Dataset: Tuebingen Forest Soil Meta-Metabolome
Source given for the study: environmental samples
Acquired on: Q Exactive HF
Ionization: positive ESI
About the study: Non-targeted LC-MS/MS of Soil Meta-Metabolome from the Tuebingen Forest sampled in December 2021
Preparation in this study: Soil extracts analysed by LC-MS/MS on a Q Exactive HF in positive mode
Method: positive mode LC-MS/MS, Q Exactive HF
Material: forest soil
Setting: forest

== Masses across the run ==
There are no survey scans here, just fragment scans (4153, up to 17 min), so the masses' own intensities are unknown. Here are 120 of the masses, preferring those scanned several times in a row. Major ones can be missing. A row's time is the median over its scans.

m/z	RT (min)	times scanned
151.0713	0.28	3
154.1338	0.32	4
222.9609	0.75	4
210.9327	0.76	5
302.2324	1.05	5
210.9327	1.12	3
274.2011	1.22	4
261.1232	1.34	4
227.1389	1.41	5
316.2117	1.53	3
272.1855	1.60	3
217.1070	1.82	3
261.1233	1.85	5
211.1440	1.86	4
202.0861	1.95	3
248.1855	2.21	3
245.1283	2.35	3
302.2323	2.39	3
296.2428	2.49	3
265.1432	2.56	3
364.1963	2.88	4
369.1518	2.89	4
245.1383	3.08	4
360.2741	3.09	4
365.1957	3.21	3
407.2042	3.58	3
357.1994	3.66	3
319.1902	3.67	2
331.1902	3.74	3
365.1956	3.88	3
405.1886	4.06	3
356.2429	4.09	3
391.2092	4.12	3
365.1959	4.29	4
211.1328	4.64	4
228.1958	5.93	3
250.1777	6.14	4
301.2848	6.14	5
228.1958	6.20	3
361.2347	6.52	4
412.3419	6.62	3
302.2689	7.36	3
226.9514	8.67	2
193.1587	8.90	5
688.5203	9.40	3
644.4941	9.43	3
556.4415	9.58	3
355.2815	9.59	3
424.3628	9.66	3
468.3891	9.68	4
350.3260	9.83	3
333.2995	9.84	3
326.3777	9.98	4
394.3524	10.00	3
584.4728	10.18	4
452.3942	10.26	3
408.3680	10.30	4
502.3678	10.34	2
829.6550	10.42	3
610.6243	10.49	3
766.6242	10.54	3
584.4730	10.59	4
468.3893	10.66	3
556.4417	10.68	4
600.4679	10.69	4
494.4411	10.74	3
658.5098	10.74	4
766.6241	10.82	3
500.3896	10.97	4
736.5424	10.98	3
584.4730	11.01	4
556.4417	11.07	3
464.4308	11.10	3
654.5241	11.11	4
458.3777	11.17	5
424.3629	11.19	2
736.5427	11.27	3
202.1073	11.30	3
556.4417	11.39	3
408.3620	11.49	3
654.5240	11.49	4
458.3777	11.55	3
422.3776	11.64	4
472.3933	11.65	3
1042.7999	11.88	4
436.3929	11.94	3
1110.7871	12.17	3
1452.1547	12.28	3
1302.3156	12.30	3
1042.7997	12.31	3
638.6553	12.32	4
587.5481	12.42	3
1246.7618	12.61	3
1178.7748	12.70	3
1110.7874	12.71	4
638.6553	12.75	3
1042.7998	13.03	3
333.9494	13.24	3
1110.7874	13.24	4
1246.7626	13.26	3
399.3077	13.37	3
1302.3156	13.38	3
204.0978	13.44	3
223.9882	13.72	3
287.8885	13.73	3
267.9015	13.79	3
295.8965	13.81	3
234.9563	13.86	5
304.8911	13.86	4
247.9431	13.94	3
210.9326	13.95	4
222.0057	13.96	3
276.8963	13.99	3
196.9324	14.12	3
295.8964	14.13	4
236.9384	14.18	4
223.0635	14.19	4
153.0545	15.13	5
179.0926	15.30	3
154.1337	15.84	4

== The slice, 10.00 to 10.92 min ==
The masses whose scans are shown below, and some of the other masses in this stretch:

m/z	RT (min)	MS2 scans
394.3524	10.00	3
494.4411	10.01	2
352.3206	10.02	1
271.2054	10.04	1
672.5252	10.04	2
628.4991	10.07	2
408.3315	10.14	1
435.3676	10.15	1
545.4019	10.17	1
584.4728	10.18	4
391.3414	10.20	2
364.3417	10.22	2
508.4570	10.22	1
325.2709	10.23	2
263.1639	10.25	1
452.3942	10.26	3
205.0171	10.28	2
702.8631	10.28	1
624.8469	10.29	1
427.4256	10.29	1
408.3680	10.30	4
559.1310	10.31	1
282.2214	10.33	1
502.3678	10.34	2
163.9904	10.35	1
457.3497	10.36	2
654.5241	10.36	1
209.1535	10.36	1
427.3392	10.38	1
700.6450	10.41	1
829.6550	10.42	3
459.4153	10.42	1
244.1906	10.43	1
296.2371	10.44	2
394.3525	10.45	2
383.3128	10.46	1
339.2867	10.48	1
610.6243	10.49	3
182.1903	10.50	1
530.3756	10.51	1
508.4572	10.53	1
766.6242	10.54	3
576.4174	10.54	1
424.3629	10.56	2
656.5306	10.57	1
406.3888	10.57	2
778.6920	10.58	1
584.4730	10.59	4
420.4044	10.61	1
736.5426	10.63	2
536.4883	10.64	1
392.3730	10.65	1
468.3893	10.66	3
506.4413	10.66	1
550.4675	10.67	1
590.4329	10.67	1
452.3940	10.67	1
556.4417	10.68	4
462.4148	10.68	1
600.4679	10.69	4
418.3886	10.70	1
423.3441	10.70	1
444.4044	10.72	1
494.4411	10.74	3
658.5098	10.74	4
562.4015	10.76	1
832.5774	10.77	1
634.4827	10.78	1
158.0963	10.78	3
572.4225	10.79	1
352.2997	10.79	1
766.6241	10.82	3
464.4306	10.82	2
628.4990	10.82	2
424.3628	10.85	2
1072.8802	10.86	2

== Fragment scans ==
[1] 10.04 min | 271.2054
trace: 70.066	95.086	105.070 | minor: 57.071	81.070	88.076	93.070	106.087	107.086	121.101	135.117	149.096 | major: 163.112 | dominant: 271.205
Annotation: Fragments with one fitting formula: 149.096 C10H13O+, 135.117 C10H15+, 107.086 C8H11+, 105.070 C8H9+, 95.086 C7H11+, 93.070 C7H9+, 81.070 C6H9+, 70.066 C4H8N+. No confident formula. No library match.

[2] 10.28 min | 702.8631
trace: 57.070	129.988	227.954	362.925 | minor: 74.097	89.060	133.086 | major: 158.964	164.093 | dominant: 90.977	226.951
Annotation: Fragments with one fitting formula: 133.086 C6H13O3+, 89.060 C4H9O2+, 74.097 C4H12N+, 57.070 C4H9+. No confident formula. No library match.

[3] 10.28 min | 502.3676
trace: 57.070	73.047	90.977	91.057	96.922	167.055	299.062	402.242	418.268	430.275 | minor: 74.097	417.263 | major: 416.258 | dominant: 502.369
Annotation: Fragments with one fitting formula: 74.097 C4H12N+, 57.070 C4H9+. No confident formula. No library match.

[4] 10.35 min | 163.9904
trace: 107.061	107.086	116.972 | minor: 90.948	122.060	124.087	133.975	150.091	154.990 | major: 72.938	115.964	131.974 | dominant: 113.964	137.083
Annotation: Likely iron adduct ion: FeC5H6N3+.

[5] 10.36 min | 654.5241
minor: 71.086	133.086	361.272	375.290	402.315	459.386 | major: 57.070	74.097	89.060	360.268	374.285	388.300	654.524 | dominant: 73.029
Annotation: Fragments with one fitting formula: 133.086 C6H13O3+, 89.060 C4H9O2+, 74.097 C4H12N+, 73.029 C3H5O2+, 71.086 C5H11+, 57.070 C4H9+. No confident formula. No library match.

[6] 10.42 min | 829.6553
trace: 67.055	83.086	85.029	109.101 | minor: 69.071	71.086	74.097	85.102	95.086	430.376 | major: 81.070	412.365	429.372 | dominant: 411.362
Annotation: Fragments with one fitting formula: 109.101 C8H13+, 95.086 C7H11+, 85.102 C6H13+, 85.029 C4H5O2+, 83.086 C6H11+, 81.070 C6H9+, 74.097 C4H12N+, 71.086 C5H11+, 69.071 C5H9+, 67.055 C5H7+. No confident formula. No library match.

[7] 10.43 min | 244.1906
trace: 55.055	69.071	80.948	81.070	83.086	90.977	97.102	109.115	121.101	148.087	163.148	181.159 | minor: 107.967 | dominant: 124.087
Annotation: Composition C13H26NO3+; not identified further. This scan alone may not settle the call.

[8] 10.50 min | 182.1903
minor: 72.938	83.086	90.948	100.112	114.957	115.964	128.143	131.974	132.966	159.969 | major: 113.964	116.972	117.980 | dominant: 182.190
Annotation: C12H24N+; most likely C12H23N as [M+H]+. No structure assigned. Much of the strong signal is not assigned to this ion.

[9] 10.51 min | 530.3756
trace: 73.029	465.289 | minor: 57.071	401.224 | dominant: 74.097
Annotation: Fragments with one fitting formula: 74.097 C4H12N+. Ranked ion formulas (unconfirmed): C32H53NO3P+, score 0.11. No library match.

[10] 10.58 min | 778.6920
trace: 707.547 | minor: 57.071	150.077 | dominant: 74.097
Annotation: Tentative composition C48H92NO6+.
Peak assignments:
m/z 150.077 C5H12NO4+
m/z 57.071 C4H9+

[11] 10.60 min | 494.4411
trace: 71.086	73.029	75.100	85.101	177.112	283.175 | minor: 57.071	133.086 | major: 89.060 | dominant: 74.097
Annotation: Tentative composition C27H60NO6+.
Peak assignments:
m/z 85.101 C6H13+
m/z 73.029 C3H5O2+
m/z 71.086 C5H11+
m/z 57.071 C4H9+

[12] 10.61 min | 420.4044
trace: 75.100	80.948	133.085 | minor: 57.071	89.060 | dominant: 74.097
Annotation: Fragments with one fitting formula: 89.060 C4H9O2+, 74.097 C4H12N+. No confident formula. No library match.

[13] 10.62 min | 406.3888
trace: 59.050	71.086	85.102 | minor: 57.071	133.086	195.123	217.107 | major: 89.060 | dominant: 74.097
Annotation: Tentative composition C23H52NO4+.
Peak assignments:
m/z 85.102 C6H13+
m/z 71.086 C5H11+
m/z 59.050 C3H7O+
m/z 57.071 C4H9+

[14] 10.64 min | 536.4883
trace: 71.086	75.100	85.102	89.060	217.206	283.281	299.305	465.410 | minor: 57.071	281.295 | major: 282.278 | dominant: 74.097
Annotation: Fragments with one fitting formula: 89.060 C4H9O2+, 74.097 C4H12N+, 71.086 C5H11+. No confident formula. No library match.

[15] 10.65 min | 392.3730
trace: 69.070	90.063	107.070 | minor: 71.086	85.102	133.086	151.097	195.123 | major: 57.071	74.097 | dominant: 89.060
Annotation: Tentative composition C22H50NO4+. Class: Organooxygen compounds.
Peak assignments:
m/z 151.097 C6H15O4+
m/z 107.070 C4H11O3+
m/z 85.102 C6H13+
m/z 71.086 C5H11+
m/z 69.070 C5H9+
m/z 57.071 C4H9+

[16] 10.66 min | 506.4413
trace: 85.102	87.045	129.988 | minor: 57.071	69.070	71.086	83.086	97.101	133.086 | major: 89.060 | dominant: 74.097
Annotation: Tentative composition C28H60NO6+.
Peak assignments:
m/z 97.101 C7H13+
m/z 87.045 C4H7O2+
m/z 85.102 C6H13+
m/z 83.086 C6H11+
m/z 71.086 C5H11+
m/z 69.070 C5H9+
m/z 57.071 C4H9+

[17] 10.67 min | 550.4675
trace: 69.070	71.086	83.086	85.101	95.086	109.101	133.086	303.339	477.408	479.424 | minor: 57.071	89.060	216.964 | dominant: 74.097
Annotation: Tentative composition C30H64NO7+.
Peak assignments:
m/z 109.101 C8H13+
m/z 95.086 C7H11+
m/z 85.101 C6H13+
m/z 83.086 C6H11+
m/z 71.086 C5H11+
m/z 69.070 C5H9+
m/z 57.071 C4H9+

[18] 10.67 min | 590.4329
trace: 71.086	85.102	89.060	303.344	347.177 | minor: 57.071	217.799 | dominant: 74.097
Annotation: Fragments with one fitting formula: 74.097 C4H12N+, 71.086 C5H11+, 57.071 C4H9+. Ranked ion formulas (unconfirmed): C35H61NO4P+, score 0.26. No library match.

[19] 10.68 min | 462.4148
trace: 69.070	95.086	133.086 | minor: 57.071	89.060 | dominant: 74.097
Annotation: Tentative composition C26H56NO5+.
Peak assignments:
m/z 95.086 C7H11+
m/z 69.070 C5H9+
m/z 57.071 C4H9+

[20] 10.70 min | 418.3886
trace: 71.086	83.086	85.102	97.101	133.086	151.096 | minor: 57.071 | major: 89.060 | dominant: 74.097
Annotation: Tentative composition C24H52NO4+.
Peak assignments:
m/z 151.096 C6H15O4+
m/z 97.101 C7H13+
m/z 85.102 C6H13+
m/z 83.086 C6H11+
m/z 71.086 C5H11+
m/z 57.071 C4H9+

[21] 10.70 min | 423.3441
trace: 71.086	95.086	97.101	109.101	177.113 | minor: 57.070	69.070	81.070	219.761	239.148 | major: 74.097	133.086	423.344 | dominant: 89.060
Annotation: C24H48NaO4+; most likely C24H48O4 as [M+Na]+. No structure assigned.
Peak assignments:
m/z 423.344 C24H48NaO4+ precursor
m/z 109.101 C8H13+
m/z 97.101 C7H13+
m/z 95.086 C7H11+
m/z 81.070 C6H9+
m/z 71.086 C5H11+
m/z 69.070 C5H9+
m/z 57.070 C4H9+
Ranked candidates for C24H48O4 [M+Na]+:
2-[2-[2-[(Z)-octadec-9-enoxy]ethoxy]ethoxy]ethanol, CCCCCCCCC=CCCCCCCCCOCCOCCOCCO (18%)
1-O-(2R-methoxy-4Z-eicosenyl)-glycerol, CCCCCCCCCCCCCCCC=CCC(COCC(O)CO)OC (3%)
none of these (79%)

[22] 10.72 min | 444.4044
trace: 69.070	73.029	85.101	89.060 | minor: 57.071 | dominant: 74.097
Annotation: Tentative composition C26H54NO4+.
Peak assignments:
m/z 85.101 C6H13+
m/z 74.097 C4H12N+
m/z 73.029 C3H5O2+
m/z 69.070 C5H9+
m/z 57.071 C4H9+

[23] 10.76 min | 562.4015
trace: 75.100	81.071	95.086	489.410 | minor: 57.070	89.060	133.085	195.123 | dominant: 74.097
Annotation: Fragments with one fitting formula: 95.086 C7H11+, 89.060 C4H9O2+, 74.097 C4H12N+, 57.070 C4H9+. No confident formula. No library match.

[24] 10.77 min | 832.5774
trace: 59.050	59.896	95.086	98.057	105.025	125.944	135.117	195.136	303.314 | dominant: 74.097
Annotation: Fragments with one fitting formula: 95.086 C7H11+, 74.097 C4H12N+. No confident formula. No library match.

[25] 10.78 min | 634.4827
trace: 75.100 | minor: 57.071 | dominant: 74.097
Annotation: Fragments with one fitting formula: 74.097 C4H12N+. Ranked ion formulas (unconfirmed): C41H64NO4+, score 0.39. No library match.

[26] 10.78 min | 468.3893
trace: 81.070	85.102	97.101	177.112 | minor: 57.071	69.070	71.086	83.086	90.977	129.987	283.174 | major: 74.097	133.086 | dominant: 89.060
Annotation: Tentative composition C24H54NO7+.
Peak assignments:
m/z 97.101 C7H13+
m/z 85.102 C6H13+
m/z 83.086 C6H11+
m/z 81.070 C6H9+
m/z 71.086 C5H11+
m/z 69.070 C5H9+
m/z 57.071 C4H9+

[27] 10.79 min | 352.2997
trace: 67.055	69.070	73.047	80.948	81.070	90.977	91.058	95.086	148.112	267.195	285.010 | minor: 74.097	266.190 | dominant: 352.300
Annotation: Fragments with one fitting formula: 95.086 C7H11+, 81.070 C6H9+, 74.097 C4H12N+, 69.070 C5H9+. No confident formula. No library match.

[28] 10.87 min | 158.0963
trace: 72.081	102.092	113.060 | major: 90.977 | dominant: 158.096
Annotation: Tentative composition C11H12N+. Possibly formed in the source.

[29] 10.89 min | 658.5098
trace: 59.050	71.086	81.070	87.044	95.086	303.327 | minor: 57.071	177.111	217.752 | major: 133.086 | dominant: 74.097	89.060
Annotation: Tentative composition C33H72NO11+. This spectrum alone may not be enough to confirm it.
Peak assignments:
m/z 133.086 C6H13O3+
m/z 95.086 C7H11+
m/z 89.060 C4H9O2+
m/z 87.044 C4H7O2+
m/z 81.070 C6H9+
m/z 71.086 C5H11+
m/z 59.050 C3H7O+
m/z 57.071 C4H9+

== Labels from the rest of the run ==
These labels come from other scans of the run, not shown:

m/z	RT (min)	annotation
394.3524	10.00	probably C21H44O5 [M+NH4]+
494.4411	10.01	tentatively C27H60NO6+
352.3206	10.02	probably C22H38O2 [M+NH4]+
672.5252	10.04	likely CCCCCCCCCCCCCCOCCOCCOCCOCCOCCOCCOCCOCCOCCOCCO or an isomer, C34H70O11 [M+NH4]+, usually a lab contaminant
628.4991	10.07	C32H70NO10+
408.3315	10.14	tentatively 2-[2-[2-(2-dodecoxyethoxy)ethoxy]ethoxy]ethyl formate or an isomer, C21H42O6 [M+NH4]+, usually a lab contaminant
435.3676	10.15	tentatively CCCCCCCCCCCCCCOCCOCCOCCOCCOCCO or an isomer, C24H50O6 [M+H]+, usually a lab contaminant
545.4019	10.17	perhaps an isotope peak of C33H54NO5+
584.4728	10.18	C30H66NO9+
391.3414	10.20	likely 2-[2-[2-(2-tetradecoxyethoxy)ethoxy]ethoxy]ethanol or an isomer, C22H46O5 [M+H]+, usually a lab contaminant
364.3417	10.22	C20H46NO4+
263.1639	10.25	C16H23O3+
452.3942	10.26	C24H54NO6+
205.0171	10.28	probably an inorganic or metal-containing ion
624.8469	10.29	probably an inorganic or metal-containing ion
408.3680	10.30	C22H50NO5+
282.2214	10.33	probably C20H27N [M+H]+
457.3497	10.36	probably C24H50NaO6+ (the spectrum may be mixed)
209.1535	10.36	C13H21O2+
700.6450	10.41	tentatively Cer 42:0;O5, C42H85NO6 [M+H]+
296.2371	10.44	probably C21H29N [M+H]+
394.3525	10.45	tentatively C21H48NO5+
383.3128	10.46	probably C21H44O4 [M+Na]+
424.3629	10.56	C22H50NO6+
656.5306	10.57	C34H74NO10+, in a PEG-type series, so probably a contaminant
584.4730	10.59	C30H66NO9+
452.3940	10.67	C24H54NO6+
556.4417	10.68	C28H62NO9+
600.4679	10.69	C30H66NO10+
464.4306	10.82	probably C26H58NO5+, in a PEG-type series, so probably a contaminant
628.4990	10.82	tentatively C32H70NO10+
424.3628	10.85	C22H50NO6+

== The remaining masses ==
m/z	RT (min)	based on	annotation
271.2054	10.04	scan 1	no label
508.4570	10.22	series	probably a PEG-type polymer or detergent, one of a series with steps of C2H4O
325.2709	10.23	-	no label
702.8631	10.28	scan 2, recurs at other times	no label (perhaps background, or a peak's tail)
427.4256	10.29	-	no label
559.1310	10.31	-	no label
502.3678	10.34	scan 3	no label
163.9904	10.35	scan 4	probably an iron adduct ion
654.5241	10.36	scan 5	no label
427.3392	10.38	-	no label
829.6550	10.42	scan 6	no label
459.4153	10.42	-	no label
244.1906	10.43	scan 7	probably C13H26NO3+
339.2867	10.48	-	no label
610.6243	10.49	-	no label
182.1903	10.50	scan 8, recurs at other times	probably C12H23N [M+H]+ (the spectrum may be mixed) (perhaps background, or a peak's tail)
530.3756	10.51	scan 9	no label
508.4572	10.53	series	probably a PEG-type polymer or detergent, one of a series with steps of C2H4O
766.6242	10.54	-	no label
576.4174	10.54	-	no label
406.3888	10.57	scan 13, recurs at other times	tentatively C23H52NO4+ (perhaps background, or a peak's tail)
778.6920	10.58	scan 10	tentatively C48H92NO6+
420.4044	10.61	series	probably a PEG-type polymer or detergent, one of a series with steps of C2H4O
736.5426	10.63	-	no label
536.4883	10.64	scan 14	no label
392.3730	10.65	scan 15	tentatively C22H50NO4+, in a PEG-type series, so probably a contaminant
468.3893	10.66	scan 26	tentatively C24H54NO7+
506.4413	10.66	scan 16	tentatively C28H60NO6+
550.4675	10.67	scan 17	tentatively C30H64NO7+
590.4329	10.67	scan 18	no label
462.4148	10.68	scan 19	tentatively C26H56NO5+
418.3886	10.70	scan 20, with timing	probably [M+NH4]+ of the molecule that gives 423.3441 (C24H48O4)
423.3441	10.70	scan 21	probably C24H48O4 [M+Na]+
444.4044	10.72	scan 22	tentatively C26H54NO4+
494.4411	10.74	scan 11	tentatively C27H60NO6+
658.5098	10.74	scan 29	tentatively C33H72NO11+
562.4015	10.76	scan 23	no label
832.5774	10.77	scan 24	no label
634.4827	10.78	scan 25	no label
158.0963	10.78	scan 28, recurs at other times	tentatively C11H12N+ (perhaps background, or a peak's tail)
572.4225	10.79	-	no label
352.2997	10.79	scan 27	no label
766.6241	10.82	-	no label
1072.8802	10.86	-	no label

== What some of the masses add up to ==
- At 10.70 min, 2 masses probably come from one molecule, C24H48O4: 423.3441 [M+Na]+ and 418.3886 [M+NH4]+.